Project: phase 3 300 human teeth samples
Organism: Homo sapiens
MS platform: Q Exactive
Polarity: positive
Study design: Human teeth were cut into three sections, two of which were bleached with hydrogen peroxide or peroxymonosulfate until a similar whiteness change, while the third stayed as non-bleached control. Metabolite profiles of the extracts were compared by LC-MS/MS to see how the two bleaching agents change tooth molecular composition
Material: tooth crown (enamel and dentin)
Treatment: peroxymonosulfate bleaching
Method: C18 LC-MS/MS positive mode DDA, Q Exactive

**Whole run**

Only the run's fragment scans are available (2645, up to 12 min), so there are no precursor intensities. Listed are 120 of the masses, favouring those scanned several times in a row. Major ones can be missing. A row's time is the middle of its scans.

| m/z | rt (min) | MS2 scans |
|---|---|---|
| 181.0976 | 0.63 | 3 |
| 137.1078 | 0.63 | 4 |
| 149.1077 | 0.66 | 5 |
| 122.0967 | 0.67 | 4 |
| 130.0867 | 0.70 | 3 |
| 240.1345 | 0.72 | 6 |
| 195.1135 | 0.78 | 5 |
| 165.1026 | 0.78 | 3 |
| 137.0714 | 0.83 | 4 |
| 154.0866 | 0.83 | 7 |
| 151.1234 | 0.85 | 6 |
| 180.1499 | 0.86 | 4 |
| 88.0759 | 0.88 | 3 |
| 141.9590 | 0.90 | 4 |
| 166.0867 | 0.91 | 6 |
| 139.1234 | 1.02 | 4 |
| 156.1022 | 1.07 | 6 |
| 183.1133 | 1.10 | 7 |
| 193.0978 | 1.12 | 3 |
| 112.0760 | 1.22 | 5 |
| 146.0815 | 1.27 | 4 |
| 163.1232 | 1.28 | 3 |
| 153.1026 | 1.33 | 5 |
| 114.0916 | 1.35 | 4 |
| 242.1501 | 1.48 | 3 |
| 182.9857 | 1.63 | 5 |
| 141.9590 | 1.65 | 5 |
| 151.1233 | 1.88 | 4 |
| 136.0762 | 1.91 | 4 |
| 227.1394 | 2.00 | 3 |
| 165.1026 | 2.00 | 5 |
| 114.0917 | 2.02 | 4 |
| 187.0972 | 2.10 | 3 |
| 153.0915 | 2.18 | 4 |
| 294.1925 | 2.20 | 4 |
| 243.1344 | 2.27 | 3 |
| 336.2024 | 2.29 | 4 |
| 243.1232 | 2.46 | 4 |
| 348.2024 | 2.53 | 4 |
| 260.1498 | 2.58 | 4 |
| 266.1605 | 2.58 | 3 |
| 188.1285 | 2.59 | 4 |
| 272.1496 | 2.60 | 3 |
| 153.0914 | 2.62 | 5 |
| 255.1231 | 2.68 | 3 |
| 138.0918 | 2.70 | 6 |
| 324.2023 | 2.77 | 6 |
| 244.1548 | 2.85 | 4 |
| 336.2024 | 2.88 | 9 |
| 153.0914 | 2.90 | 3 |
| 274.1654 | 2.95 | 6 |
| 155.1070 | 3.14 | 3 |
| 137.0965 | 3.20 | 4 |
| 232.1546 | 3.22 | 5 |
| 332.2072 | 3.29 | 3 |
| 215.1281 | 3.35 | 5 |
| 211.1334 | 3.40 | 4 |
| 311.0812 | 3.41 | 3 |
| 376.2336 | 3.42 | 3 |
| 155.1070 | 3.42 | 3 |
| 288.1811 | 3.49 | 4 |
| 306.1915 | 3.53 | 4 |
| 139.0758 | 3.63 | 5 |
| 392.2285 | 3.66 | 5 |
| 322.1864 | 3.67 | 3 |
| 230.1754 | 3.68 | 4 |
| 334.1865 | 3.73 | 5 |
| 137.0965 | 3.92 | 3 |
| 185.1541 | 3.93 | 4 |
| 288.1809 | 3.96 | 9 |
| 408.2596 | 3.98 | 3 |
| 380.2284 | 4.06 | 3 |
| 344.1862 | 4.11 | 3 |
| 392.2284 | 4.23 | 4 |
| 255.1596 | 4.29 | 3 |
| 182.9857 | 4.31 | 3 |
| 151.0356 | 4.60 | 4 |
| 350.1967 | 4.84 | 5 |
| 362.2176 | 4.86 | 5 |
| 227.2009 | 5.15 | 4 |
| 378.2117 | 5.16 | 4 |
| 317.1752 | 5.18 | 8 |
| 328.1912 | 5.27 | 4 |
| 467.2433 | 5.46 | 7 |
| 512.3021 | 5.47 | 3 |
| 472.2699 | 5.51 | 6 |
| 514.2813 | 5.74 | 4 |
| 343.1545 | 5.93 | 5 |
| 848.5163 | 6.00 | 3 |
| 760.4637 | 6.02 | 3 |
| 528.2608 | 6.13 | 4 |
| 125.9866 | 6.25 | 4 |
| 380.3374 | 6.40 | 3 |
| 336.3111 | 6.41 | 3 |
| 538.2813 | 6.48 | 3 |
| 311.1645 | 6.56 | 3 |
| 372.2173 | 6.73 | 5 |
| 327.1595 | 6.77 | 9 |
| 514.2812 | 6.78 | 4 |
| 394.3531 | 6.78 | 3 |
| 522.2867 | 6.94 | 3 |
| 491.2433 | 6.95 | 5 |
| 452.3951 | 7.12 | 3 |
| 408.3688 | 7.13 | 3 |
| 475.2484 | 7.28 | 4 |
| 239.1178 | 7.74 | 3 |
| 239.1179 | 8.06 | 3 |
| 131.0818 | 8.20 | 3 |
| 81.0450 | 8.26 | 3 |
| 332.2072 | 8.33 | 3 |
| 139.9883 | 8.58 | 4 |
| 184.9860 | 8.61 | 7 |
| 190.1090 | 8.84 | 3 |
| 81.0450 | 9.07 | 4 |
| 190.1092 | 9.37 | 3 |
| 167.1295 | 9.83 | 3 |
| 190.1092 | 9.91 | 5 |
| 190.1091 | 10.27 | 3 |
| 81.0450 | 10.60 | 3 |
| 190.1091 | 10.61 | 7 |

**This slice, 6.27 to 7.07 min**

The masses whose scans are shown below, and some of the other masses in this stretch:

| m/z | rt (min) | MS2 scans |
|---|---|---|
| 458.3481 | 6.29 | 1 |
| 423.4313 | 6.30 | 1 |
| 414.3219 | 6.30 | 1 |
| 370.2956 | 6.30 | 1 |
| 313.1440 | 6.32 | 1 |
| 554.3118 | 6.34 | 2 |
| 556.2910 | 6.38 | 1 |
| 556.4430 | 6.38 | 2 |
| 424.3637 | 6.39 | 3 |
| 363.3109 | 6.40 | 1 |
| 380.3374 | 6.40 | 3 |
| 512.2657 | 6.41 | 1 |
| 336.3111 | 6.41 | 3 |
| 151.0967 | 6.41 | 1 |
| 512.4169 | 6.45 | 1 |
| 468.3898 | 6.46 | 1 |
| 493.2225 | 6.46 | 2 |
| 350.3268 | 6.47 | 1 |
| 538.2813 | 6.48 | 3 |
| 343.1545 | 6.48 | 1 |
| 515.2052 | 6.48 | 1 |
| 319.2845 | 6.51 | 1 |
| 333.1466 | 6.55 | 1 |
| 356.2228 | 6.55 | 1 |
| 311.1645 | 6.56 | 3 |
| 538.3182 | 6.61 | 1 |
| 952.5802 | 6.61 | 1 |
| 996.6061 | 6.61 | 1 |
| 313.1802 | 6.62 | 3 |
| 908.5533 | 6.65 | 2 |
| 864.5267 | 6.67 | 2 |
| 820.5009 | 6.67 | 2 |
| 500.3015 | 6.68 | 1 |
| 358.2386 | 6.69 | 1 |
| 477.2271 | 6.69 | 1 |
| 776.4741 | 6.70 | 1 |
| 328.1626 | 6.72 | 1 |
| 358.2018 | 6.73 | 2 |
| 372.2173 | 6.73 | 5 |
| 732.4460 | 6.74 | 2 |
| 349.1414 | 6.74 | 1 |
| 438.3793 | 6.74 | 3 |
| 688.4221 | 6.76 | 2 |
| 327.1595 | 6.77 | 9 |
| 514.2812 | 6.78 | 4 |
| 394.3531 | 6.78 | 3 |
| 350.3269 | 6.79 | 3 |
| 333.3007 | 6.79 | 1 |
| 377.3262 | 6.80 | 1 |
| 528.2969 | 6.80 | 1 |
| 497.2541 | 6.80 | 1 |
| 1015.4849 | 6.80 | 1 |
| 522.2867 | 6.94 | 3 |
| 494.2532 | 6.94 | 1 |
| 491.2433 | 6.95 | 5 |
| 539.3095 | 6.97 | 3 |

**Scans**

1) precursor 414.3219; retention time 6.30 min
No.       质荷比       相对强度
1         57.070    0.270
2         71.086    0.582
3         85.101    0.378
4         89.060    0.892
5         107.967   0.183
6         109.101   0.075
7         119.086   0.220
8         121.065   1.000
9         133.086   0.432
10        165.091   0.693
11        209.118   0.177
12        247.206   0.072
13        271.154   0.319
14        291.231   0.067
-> Tentatively nonoxynol 4, CCCCCCCCCc1ccc(OCCOCCOCCOCCO)cc1 or a related isomer (C23H40O5, [M+NH4]+). Estimated probability 0.51.
Fragment ions:
57.070: C4H9+
71.086: C5H11+
85.101: C6H13+
109.101: C8H13+
119.086: C9H11+
121.065: C8H9O+
165.091: C10H13O2+
209.118: C12H17O3+
271.154: C14H23O5+ loss of C9H21N

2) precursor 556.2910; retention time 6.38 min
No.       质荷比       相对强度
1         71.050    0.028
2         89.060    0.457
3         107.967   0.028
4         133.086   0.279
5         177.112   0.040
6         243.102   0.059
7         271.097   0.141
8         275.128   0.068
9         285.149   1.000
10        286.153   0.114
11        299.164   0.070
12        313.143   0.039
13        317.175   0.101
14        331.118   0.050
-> Low-mass fragments fit 133.086 C6H13O3+, 89.060 C4H9O2+. Commonly read as 133.086 (polyethylene glycol unit), 89.060 (polyethylene glycol unit), though other structures fit.

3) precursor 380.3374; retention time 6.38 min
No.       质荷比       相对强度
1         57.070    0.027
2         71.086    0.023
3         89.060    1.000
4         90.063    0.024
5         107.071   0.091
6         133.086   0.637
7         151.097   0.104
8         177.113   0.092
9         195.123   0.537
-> Tentatively 3,6,9,12-Tetraoxatetracosan-1-ol, CCCCCCCCCCCCOCCOCCOCCOCCO or a related isomer (C20H42O5, [M+NH4]+). Estimated probability 0.69. Class: Organooxygen compounds.
Fragment ions:
107.071: C4H11O3+
151.097: C6H15O4+
195.123: C8H19O5+ loss of C12H27N

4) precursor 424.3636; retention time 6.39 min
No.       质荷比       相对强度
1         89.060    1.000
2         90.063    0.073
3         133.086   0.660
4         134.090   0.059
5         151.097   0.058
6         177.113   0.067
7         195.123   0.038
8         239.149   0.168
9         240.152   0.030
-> [M+NH4]+ of C22H46O6; probably Laureth-5, CCCCCCCCCCCCOCCOCCOCCOCCOCCO or a near isomer. Estimated probability 0.78. Class: Organooxygen compounds.
Fragment ions:
151.097: C6H15O4+
239.149: C10H23O6+ loss of C12H27N
Candidates for C22H46O6 [M+NH4]+, with the chance of each:
0.49 Laureth-5, CCCCCCCCCCCCOCCOCCOCCOCCOCCO
0.17 CCCCCCCCCCC(C)OCCOCCOCCOCCOCCO
0.09 CCCCCCCCCC(CC)OCCOCCOCCOCCOCCO
0.04 CCCCCCCC(CCCC)OCCOCCOCCOCCOCCO
0.21 none of these

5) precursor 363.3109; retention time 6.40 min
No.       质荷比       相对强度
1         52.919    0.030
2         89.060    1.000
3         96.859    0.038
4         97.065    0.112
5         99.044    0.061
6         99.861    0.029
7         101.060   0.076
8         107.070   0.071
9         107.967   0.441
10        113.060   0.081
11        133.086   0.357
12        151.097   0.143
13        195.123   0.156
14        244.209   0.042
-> Elutes with scan 3, and together they fit one molecule, C20H42O5, as [M+NH4]+ there and [M+H]+ here. Tentatively 3,6,9,12-Tetraoxatetracosan-1-ol, CCCCCCCCCCCCOCCOCCOCCOCCO or a related isomer (C20H42O5, [M+H]+). Estimated probability 0.60. Class: Organooxygen compounds.
Fragment ions:
97.065: C6H9O+
99.044: C5H7O2+
101.060: C5H9O2+
107.070: C4H11O3+
113.060: C6H9O2+
151.097: C6H15O4+
195.123: C8H19O5+ loss of C12H24

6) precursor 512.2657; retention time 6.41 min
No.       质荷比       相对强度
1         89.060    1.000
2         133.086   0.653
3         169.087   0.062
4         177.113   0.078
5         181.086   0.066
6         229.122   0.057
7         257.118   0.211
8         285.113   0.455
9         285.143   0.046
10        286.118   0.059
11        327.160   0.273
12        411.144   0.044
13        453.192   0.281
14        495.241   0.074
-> Precursor loses C3H9N to 453.192. Tentative formulas, best first: C29H38NO7+, score 0.75. Assuming C29H38NO7+: fragments: 453.192 C26H29O7+, 411.144 C23H23O7+, 327.160 C20H23O4+, 285.113 C17H17O4+, 257.118 C16H17O3+, 229.122 C15H17O2+, 181.086 C10H13O3+, 169.087 C9H13O3+.

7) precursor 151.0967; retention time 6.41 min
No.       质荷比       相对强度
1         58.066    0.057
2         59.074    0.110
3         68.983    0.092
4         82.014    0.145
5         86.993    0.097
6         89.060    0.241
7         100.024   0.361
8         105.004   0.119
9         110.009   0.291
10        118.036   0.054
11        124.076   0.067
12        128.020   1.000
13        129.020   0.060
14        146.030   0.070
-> Composition C6H15O4+; not identified further. May be an in-source fragment. Some main peaks are unassigned, so the spectrum may be mixed.

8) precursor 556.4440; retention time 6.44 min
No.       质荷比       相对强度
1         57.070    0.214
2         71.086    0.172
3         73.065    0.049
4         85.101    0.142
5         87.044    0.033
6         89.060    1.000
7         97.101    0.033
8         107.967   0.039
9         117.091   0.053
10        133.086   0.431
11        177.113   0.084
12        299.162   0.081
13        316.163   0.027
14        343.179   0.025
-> [M+NH4]+ of C28H58O9; probably Octaethylene glycol monododecyl ether, CCCCCCCCCCCCOCCOCCOCCOCCOCCOCCOCCOCCO or a near isomer. Estimated probability 0.74. Class: Organooxygen compounds.
Fragment ions:
57.070: C4H9+
71.086: C5H11+
73.065: C4H9O+
85.101: C6H13+
89.060: C4H9O2+
117.091: C6H13O2+
133.086: C6H13O3+
177.113: C8H17O4+

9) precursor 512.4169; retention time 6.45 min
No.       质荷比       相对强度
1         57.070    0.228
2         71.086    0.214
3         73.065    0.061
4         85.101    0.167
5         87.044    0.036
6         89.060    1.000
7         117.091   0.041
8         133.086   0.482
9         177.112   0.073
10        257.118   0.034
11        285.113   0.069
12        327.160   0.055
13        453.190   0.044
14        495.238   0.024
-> Tentatively Dodecylheptaglycol, CCCCCCCCCCCCOCCOCCOCCOCCOCCOCCOCCO or a related isomer (C26H54O8, [M+NH4]+). Estimated probability 0.52. Class: Organooxygen compounds.
Fragment ions:
57.070: C4H9+
71.086: C5H11+
73.065: C4H9O+
85.101: C6H13+
89.060: C4H9O2+
117.091: C6H13O2+
133.086: C6H13O3+
177.112: C8H17O4+

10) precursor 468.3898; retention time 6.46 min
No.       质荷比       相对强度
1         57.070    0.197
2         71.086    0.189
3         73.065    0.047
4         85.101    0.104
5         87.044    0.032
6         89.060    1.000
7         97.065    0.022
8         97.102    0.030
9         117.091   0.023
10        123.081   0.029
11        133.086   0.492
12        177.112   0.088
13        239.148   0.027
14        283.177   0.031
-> Tentatively Hexaethylene glycol monododecyl ether, CCCCCCCCCCCCOCCOCCOCCOCCOCCOCCO or a related isomer (C24H50O7, [M+NH4]+). Estimated probability 0.56. Class: Organooxygen compounds.
Fragment ions:
57.070: C4H9+
71.086: C5H11+
73.065: C4H9O+
85.101: C6H13+

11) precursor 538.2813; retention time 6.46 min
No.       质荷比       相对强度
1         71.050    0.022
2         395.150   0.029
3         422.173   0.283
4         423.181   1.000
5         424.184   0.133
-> Tentative formulas, best first: C31H40NO7+, score 0.69. Top candidate: [M+H]+ of C31H39NO7.

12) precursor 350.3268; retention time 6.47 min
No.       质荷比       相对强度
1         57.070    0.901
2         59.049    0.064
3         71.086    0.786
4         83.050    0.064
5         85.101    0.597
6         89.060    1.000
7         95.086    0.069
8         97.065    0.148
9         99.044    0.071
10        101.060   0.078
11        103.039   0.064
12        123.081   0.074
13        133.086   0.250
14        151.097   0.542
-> Tentatively 2-[2-(2-tridecoxyethoxy)ethoxy]ethanol, CCCCCCCCCCCCCOCCOCCOCCO or a related isomer (C19H40O4, [M+NH4]+). Estimated probability 0.56. Class: Organooxygen compounds.
Fragment ions:
57.070: C4H9+
59.049: C3H7O+
71.086: C5H11+
83.050: C5H7O+
85.101: C6H13+
95.086: C7H11+
97.065: C6H9O+
99.044: C5H7O2+
101.060: C5H9O2+
103.039: C4H7O3+
151.097: C6H15O4+ loss of C13H29N

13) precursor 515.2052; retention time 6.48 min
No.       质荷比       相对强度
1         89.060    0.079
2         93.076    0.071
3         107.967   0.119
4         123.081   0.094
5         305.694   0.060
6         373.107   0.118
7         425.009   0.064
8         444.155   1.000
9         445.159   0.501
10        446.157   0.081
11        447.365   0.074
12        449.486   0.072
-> Low-mass fragments fit 89.060 C4H9O2+.

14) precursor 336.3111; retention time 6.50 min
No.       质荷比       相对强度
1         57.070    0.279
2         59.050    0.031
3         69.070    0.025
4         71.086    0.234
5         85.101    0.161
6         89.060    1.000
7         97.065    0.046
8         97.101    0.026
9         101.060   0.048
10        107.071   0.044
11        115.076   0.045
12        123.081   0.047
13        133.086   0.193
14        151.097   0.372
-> [M+NH4]+ of C18H38O4; probably Triethylene Glycol Monododecyl Ether, CCCCCCCCCCCCOCCOCCOCCO or a near isomer. Estimated probability 0.77. Class: Organooxygen compounds.
Fragment ions:
57.070: C4H9+
71.086: C5H11+
85.101: C6H13+
97.065: C6H9O+
101.060: C5H9O2+
107.071: C4H11O3+
115.076: C6H11O2+
151.097: C6H15O4+ loss of C12H27N

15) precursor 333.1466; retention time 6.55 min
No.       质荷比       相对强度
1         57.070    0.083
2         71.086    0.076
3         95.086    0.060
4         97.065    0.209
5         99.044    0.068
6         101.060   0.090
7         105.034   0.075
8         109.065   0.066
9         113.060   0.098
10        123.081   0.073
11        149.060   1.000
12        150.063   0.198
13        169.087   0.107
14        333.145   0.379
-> C20H22NaO3+; most likely C20H22O3 as [M+Na]+. No structure assigned. This ion alone may not settle the call. Estimated probability 0.74.
Fragment ions:
57.070: C4H9+
71.086: C5H11+
95.086: C7H11+
97.065: C6H9O+
99.044: C5H7O2+
101.060: C5H9O2+
105.034: C7H5O+
109.065: C7H9O+
113.060: C6H9O2+
149.060: C9H9O2+ loss of C11H13NaO
169.087: C9H13O3+ loss of C11H9Na
333.145: precursor

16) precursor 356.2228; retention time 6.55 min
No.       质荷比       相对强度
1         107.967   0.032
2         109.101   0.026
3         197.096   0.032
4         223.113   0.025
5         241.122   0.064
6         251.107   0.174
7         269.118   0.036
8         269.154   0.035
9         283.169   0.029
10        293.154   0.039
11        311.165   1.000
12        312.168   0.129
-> Precursor loses C2H7N to 311.165. Tentative formulas, best first: C22H30NO3+, score 0.79. Top candidate: [M+H]+ of C22H29NO3.

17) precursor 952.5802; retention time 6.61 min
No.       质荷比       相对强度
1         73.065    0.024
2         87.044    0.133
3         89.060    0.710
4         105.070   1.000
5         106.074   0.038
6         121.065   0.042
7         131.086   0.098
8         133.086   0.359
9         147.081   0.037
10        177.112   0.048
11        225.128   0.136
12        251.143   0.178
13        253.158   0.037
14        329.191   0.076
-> Low-mass fragments fit 133.086 C6H13O3+, 131.086 C10H11+, 105.070 C8H9+, 89.060 C4H9O2+, 87.044 C4H7O2+. Commonly read as 133.086 (polyethylene glycol unit), 89.060 (polyethylene glycol unit), though other structures fit.

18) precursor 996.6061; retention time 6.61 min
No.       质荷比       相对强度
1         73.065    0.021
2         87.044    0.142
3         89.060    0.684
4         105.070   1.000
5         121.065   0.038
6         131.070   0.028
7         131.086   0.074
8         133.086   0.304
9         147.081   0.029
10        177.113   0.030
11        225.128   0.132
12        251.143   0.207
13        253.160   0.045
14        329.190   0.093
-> Low-mass fragments fit 133.086 C6H13O3+, 131.086 C10H11+, 105.070 C8H9+, 89.060 C4H9O2+, 87.044 C4H7O2+. Commonly read as 133.086 (polyethylene glycol unit), 89.060 (polyethylene glycol unit), though other structures fit.

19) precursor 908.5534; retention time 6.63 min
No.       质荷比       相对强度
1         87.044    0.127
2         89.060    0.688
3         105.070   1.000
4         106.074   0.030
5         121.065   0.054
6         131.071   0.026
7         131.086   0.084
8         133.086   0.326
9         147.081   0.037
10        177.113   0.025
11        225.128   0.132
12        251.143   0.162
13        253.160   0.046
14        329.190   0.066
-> Low-mass fragments fit 133.086 C6H13O3+, 131.086 C10H11+, 121.065 C8H9O+, 105.070 C8H9+, 89.060 C4H9O2+, 87.044 C4H7O2+. Commonly read as 133.086 (polyethylene glycol unit), 89.060 (polyethylene glycol unit), though other structures fit.

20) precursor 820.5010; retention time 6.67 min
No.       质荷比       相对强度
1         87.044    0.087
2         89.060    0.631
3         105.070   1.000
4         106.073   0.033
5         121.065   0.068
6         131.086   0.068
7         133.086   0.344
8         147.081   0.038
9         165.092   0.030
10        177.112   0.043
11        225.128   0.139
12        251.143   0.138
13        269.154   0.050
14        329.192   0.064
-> Low-mass fragments fit 133.086 C6H13O3+, 131.086 C10H11+, 121.065 C8H9O+, 105.070 C8H9+, 89.060 C4H9O2+, 87.044 C4H7O2+. Commonly read as 133.086 (polyethylene glycol unit), 89.060 (polyethylene glycol unit), though other structures fit.

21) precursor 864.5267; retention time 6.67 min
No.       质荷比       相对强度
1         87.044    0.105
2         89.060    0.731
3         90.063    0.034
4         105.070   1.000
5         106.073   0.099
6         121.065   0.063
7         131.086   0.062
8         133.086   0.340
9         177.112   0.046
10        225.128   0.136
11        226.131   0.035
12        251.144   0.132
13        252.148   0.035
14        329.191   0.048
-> Low-mass fragments fit 133.086 C6H13O3+, 131.086 C10H11+, 121.065 C8H9O+, 105.070 C8H9+, 89.060 C4H9O2+, 87.044 C4H7O2+. Commonly read as 133.086 (polyethylene glycol unit), 89.060 (polyethylene glycol unit), though other structures fit.

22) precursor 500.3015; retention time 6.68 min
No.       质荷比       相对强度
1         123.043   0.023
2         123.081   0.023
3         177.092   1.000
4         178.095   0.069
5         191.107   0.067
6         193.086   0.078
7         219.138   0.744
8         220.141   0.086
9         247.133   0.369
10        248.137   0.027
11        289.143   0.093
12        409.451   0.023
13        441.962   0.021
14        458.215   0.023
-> Tentative composition C29H42NO6+. Estimated probability 0.62.
Fragment ions:
177.092: C11H13O2+
191.107: C12H15O2+
193.086: C11H13O3+
219.138: C14H19O2+
247.133: C15H19O3+
289.143: C17H21O4+

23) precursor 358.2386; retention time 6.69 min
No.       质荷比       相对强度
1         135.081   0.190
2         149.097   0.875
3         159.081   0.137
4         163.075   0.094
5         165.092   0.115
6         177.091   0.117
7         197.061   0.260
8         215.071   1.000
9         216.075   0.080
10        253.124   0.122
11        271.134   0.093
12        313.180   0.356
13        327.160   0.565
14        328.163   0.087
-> Tentative composition C22H32NO3+. Estimated probability 0.68.
Fragment ions:
135.081: C9H11O+
149.097: C10H13O+
159.081: C11H11O+ loss of C11H21NO2
163.075: C10H11O2+ loss of C12H21NO
165.092: C10H13O2+ loss of C12H19NO
177.091: C11H13O2+ loss of C11H19NO
215.071: C13H11O3+ loss of C9H21N
271.134: C17H19O3+ loss of C5H13N
313.180: C20H25O3+ loss of C2H7N

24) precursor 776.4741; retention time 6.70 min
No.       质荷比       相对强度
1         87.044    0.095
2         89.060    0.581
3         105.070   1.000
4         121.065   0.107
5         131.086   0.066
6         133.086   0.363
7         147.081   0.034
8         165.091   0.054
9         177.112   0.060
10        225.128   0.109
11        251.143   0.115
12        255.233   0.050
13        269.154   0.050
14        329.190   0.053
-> Low-mass fragments fit 133.086 C6H13O3+, 131.086 C10H11+, 121.065 C8H9O+, 105.070 C8H9+, 89.060 C4H9O2+, 87.044 C4H7O2+. Commonly read as 133.086 (polyethylene glycol unit), 89.060 (polyethylene glycol unit), though other structures fit.

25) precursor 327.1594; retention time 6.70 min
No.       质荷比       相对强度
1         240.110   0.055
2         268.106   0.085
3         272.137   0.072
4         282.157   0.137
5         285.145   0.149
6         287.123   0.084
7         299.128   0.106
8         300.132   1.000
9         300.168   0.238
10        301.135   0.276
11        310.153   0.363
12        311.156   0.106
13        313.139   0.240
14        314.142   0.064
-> Likely metal adduct ion. Estimated probability 0.55.

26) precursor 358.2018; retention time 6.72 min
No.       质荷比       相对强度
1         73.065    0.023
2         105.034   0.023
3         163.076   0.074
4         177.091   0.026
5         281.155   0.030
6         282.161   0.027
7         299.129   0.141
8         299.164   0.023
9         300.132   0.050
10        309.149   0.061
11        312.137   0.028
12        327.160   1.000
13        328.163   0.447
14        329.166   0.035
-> Tentative composition C21H28NO4+. Estimated probability 0.62.
Fragment ions:
163.076: C10H11O2+ loss of C11H17NO2
299.129: C18H19O4+ loss of C3H9N
309.149: C20H21O3+
327.160: C20H23O4+ loss of CH5N

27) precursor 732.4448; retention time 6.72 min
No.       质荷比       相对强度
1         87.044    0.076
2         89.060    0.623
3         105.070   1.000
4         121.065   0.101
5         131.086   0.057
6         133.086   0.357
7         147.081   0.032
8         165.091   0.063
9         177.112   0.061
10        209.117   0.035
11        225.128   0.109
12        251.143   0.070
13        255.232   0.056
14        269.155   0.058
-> Low-mass fragments fit 133.086 C6H13O3+, 131.086 C10H11+, 121.065 C8H9O+, 105.070 C8H9+, 89.060 C4H9O2+, 87.044 C4H7O2+. Commonly read as 133.086 (polyethylene glycol unit), 89.060 (polyethylene glycol unit), though other structures fit.

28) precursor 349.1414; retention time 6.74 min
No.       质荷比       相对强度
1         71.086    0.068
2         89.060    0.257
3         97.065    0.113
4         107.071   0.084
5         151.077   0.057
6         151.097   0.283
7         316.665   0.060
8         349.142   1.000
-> C20H22NaO4+; most likely C20H22O4 as [M+Na]+. No structure assigned. This ion alone may not settle the call. Estimated probability 0.90.
Fragment ions:
71.086: C5H11+
97.065: C6H9O+
107.071: C4H11O3+
151.097: C6H15O4+ loss of C14H7Na
349.142: precursor

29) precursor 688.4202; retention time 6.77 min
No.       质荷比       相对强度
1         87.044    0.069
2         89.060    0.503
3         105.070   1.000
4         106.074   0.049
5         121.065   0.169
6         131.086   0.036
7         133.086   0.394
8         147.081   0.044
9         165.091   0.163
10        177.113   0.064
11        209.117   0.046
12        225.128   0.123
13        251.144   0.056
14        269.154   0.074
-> Low-mass fragments fit 165.091 C10H13O2+, 133.086 C6H13O3+, 121.065 C8H9O+, 105.070 C8H9+, 89.060 C4H9O2+, 87.044 C4H7O2+. Commonly read as 133.086 (polyethylene glycol unit), 89.060 (polyethylene glycol unit), though other structures fit.

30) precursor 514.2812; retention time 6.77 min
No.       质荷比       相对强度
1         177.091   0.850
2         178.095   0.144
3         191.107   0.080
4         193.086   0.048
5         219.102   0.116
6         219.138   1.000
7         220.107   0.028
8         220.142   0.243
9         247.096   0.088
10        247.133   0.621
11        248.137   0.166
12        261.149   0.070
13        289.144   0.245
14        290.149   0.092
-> [M+NH4]+ of C29H36O7; probably C=C(C)C(=O)OCCOCCOc1ccc(C(C)(C)c2ccc(OCCOC(=O)C(=C)C)cc2)cc1 or a near isomer. This scan alone may not settle the call. Estimated probability 0.81.
Fragment ions:
177.091: C11H13O2+
191.107: C12H15O2+
193.086: C11H13O3+
219.102: C13H15O3+
219.138: C14H19O2+
247.096: C14H15O4+
247.133: C15H19O3+
261.149: C16H21O3+
289.144: C17H21O4+
Candidates for C29H36O7 [M+NH4]+, with the chance of each:
0.36 C=C(C)C(=O)OCCOCCOc1ccc(C(C)(C)c2ccc(OCCOC(=O)C(=C)C)cc2)cc1
0.64 none of these

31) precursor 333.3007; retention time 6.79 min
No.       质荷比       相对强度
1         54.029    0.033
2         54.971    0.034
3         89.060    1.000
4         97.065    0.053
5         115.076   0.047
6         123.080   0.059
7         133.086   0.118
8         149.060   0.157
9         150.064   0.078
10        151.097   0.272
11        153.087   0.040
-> Tentatively 2-[2-(2-tridecoxyethoxy)ethoxy]ethanol, CCCCCCCCCCCCCOCCOCCOCCO or a related isomer (C19H40O4, [M+H]+). Estimated probability 0.66. Class: Organooxygen compounds.
Fragment ions:
97.065: C6H9O+
115.076: C6H11O2+
151.097: C6H15O4+ loss of C13H26

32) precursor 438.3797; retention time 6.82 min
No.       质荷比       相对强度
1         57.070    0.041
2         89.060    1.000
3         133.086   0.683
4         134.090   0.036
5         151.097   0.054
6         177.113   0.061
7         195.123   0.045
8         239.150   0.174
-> C23H52NO6+; most likely C23H48O6 as [M+NH4]+. No structure assigned. Estimated probability 0.89. Class: Organooxygen compounds.
Fragment ions:
57.070: C4H9+
151.097: C6H15O4+
195.123: C8H19O5+
239.150: C10H23O6+ loss of C13H29N
Candidates for C23H48O6 [M+NH4]+, with the chance of each:
0.13 2-[2-[2-[2-(2-tridecoxyethoxy)ethoxy]ethoxy]ethoxy]ethanol, CCCCCCCCCCCCCOCCOCCOCCOCCOCCO
0.08 CCCCCCCCCCCC(C)OCCOCCOCCOCCOCCO (in silico)
0.03 CCCCCCCC(CCCCC)OCCOCCOCCOCCOCCO
0.76 none of these

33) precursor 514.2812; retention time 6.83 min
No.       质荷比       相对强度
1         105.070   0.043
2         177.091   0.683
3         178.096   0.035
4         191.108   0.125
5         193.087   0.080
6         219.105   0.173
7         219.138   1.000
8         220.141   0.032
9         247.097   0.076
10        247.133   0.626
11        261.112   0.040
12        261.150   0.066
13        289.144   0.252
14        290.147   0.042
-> Tentative composition C29H40NO7+. Estimated probability 0.60.
Fragment ions:
105.070: C8H9+
177.091: C11H13O2+
191.108: C12H15O2+
193.087: C11H13O3+
219.105: C16H13N+•
219.138: C14H19O2+
247.097: C14H15O4+
247.133: C15H19O3+
261.150: C16H21O3+
289.144: C17H21O4+
Candidates for C29H36O7 [M+NH4]+, with the chance of each:
0.04 CCCc1c(OCCCOc2ccc(C(C)=O)c(O)c2CC2CC2)ccc2c1OC(C(=O)OC)CC2
0.04 C=CCc1c(OCCCOc2ccc3c(c2CCC)OC(C(=O)OC)CC3)ccc(C(C)=O)c1OC
0.03 CCCc1c(OCCCOc2ccc(C(C)=O)c(OC)c2CC2CC2)ccc2c1OC(C(=O)O)CC2
0.89 none of these

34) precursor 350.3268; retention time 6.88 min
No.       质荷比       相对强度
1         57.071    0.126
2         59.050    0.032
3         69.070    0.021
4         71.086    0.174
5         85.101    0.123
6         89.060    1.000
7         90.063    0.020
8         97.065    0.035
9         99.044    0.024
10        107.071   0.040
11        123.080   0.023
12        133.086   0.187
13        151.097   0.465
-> Appears at about the same time as scan 31, and the two masses fit one molecule, C19H40O4, as [M+H]+ there and [M+NH4]+ here. Tentatively 2-[2-(2-tridecoxyethoxy)ethoxy]ethanol, CCCCCCCCCCCCCOCCOCCOCCO or a related isomer (C19H40O4, [M+NH4]+). Estimated probability 0.57. Class: Organooxygen compounds.
Fragment ions:
57.071: C4H9+
71.086: C5H11+
85.101: C6H13+
107.071: C4H11O3+
151.097: C6H15O4+ loss of C13H29N

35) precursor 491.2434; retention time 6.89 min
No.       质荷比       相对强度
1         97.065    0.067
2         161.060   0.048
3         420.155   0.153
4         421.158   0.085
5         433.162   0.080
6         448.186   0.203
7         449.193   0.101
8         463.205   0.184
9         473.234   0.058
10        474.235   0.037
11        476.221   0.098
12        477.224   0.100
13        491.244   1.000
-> Precursor loses H2O to 473.234. Low-mass fragments fit 97.065 C6H9O+.

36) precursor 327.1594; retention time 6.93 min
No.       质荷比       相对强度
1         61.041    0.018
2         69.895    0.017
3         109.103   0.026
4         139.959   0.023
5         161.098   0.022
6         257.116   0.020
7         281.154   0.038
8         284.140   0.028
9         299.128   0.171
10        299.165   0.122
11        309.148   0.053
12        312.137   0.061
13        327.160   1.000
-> Comes out with scan 28, and the two masses fit one molecule, C20H22O4, as [M+Na]+ there and [M+H]+ here. The ion is then C20H23O4+.
Fragment ions:
281.154: C19H21O2+ loss of CH2O2
299.128: C18H19O4+ loss of C2H4
299.165: C19H23O3+ loss of CO
309.148: C20H21O3+ loss of H2O
312.137: C19H20O4+•
327.160: precursor
Candidates for C20H22O4 [M+H]+, with the chance of each:
0.10 Uncinatone, CC1=C(C)C2=CC(=O)c3c(O)c4c(c(O)c3C2(C)CC1)OC(C)C4
0.90 none of these

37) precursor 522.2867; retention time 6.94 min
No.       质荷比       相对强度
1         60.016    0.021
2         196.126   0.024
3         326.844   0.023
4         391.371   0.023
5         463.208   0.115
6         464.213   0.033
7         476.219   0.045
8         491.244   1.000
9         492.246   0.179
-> Tentative formulas, best first: C31H40NO6+, score 0.11.

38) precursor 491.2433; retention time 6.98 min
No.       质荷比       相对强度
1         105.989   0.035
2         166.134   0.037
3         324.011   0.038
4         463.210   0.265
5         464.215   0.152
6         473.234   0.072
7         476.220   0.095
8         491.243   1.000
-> Precursor loses H2O to 473.234. Low-mass fragments fit 166.134 C9H16N3+.

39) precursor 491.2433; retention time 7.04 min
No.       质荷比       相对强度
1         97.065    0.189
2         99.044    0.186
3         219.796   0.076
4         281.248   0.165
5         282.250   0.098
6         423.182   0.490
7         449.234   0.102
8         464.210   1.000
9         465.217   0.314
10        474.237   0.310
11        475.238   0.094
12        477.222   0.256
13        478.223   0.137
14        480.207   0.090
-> Precursor loses C2H2O to 449.234, C5H8 to 423.182. Low-mass fragments fit 99.044 C5H7O2+, 97.065 C6H9O+.

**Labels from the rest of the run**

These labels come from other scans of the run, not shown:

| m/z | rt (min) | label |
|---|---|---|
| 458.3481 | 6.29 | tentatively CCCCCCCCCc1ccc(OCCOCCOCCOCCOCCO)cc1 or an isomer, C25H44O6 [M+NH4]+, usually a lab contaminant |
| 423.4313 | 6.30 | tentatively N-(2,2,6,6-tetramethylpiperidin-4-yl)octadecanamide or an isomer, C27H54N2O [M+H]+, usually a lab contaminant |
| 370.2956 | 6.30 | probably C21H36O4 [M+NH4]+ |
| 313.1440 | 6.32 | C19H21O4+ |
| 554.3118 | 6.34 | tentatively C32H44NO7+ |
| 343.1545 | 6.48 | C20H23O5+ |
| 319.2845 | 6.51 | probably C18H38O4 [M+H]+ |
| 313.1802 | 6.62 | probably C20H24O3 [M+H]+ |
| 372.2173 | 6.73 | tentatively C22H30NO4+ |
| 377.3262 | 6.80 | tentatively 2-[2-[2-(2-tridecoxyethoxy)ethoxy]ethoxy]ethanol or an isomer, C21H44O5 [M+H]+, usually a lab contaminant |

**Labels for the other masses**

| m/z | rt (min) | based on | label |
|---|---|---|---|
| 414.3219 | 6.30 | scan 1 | tentatively nonoxynol 4 or an isomer, C23H40O5 [M+NH4]+, usually a lab contaminant |
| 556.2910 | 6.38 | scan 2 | no label |
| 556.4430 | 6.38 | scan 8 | likely Octaethylene glycol monododecyl ether or an isomer, C28H58O9 [M+NH4]+, usually a lab contaminant |
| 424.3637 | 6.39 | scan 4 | likely Laureth-5 or an isomer, C22H46O6 [M+NH4]+, usually a lab contaminant |
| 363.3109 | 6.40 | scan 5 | tentatively 3,6,9,12-Tetraoxatetracosan-1-ol or an isomer, C20H42O5 [M+H]+, usually a lab contaminant |
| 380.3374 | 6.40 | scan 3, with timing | probably [M+NH4]+ of the molecule that gives 363.3109 (tentatively 3,6,9,12-Tetraoxatetracosan-1-ol or an isomer), usually a lab contaminant |
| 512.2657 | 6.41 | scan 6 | no label |
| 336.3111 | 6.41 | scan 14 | likely Triethylene Glycol Monododecyl Ether or an isomer, C18H38O4 [M+NH4]+, usually a lab contaminant |
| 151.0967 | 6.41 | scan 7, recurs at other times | probably C6H15O4+ (the spectrum may be mixed) (perhaps background, or a peak's tail) |
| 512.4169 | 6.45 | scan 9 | tentatively Dodecylheptaglycol or an isomer, C26H54O8 [M+NH4]+, usually a lab contaminant |
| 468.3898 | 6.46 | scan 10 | tentatively Hexaethylene glycol monododecyl ether or an isomer, C24H50O7 [M+NH4]+, usually a lab contaminant |
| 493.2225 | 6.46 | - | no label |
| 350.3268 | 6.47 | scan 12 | tentatively 2-[2-(2-tridecoxyethoxy)ethoxy]ethanol or an isomer, C19H40O4 [M+NH4]+, usually a lab contaminant |
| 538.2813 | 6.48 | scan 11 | no label |
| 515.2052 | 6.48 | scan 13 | no label |
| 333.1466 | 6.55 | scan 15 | probably C20H22O3 [M+Na]+ |
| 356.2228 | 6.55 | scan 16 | no label |
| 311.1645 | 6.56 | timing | probably [M+H]+ of the molecule that gives 333.1466 (C20H22O3) |
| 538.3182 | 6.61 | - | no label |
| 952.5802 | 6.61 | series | likely an ethoxylated polymer, in a series 44.026 Da apart in neutral mass |
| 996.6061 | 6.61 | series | likely an ethoxylated polymer, in a series 44.026 Da apart in neutral mass |
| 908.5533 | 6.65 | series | likely an ethoxylated polymer, in a series 44.026 Da apart in neutral mass |
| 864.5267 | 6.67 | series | likely an ethoxylated polymer, in a series 44.026 Da apart in neutral mass |
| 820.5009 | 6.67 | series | likely an ethoxylated polymer, in a series 44.026 Da apart in neutral mass |
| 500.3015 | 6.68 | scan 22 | tentatively C29H42NO6+ |
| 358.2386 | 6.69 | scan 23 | tentatively C22H32NO3+ |
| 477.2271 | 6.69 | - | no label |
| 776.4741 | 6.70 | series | likely an ethoxylated polymer, in a series 44.026 Da apart in neutral mass |
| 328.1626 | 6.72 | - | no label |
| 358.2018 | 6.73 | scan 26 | tentatively C21H28NO4+ |
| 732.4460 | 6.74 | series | likely an ethoxylated polymer, in a series 44.026 Da apart in neutral mass |
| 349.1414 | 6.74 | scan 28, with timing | probably [M+Na]+ of the molecule that gives 327.1595 (C20H22O4) |
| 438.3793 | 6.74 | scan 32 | probably C23H48O6 [M+NH4]+ |
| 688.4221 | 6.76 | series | likely an ethoxylated polymer, in a series 44.026 Da apart in neutral mass |
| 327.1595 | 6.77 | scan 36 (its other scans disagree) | probably C20H22O4 [M+H]+ |
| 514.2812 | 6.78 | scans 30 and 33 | likely C=C(C)C(=O)OCCOCCOc1ccc(C(C)(C)c2ccc(OCCOC(=O)C(=C)C)cc2)cc1 or an isomer, C29H36O7 [M+NH4]+, usually a lab contaminant |
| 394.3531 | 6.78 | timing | probably [M+NH4]+ of the molecule that gives 377.3262 (C21H44O5), usually a lab contaminant |
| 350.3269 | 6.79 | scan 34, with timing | probably [M+NH4]+ of the molecule that gives 333.3007 (tentatively 2-[2-(2-tridecoxyethoxy)ethoxy]ethanol or an isomer), usually a lab contaminant |
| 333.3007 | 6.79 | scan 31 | tentatively 2-[2-(2-tridecoxyethoxy)ethoxy]ethanol or an isomer, C19H40O4 [M+H]+, usually a lab contaminant |
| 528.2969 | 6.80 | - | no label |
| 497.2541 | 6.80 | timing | probably [M+H]+ of the molecule that gives 514.2812 (C29H36O7), usually a lab contaminant |
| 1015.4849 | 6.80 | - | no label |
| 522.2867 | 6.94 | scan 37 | no label |
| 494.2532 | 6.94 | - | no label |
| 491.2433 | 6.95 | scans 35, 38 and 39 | no label |
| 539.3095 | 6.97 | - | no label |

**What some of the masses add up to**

- At 6.40 min, 2 masses probably come from one molecule, tentatively 3,6,9,12-Tetraoxatetracosan-1-ol or an isomer (C20H42O5), usually a lab contaminant: 363.3109 [M+H]+ and 380.3374 [M+NH4]+.
- At 6.55 min, 2 masses probably come from one molecule, C20H22O3: 333.1466 [M+Na]+ and 311.1645 [M+H]+.
- At 6.77 min, 2 masses probably come from one molecule, C20H22O4: 327.1595 [M+H]+ and 349.1414 [M+Na]+.
- At 6.78 min, 2 masses probably come from one molecule, likely C=C(C)C(=O)OCCOCCOc1ccc(C(C)(C)c2ccc(OCCOC(=O)C(=C)C)cc2)cc1 or an isomer (C29H36O7), usually a lab contaminant: 514.2812 [M+NH4]+ and 497.2541 [M+H]+.
- At 6.79 min, 2 masses probably come from one molecule, tentatively 2-[2-(2-tridecoxyethoxy)ethoxy]ethanol or an isomer (C19H40O4), usually a lab contaminant: 333.3007 [M+H]+ and 350.3269 [M+NH4]+.
- At 6.80 min, 2 masses probably come from one molecule, tentatively 2-[2-[2-(2-tridecoxyethoxy)ethoxy]ethoxy]ethanol or an isomer (C21H44O5), usually a lab contaminant: 377.3262 [M+H]+ and 394.3531 [M+NH4]+.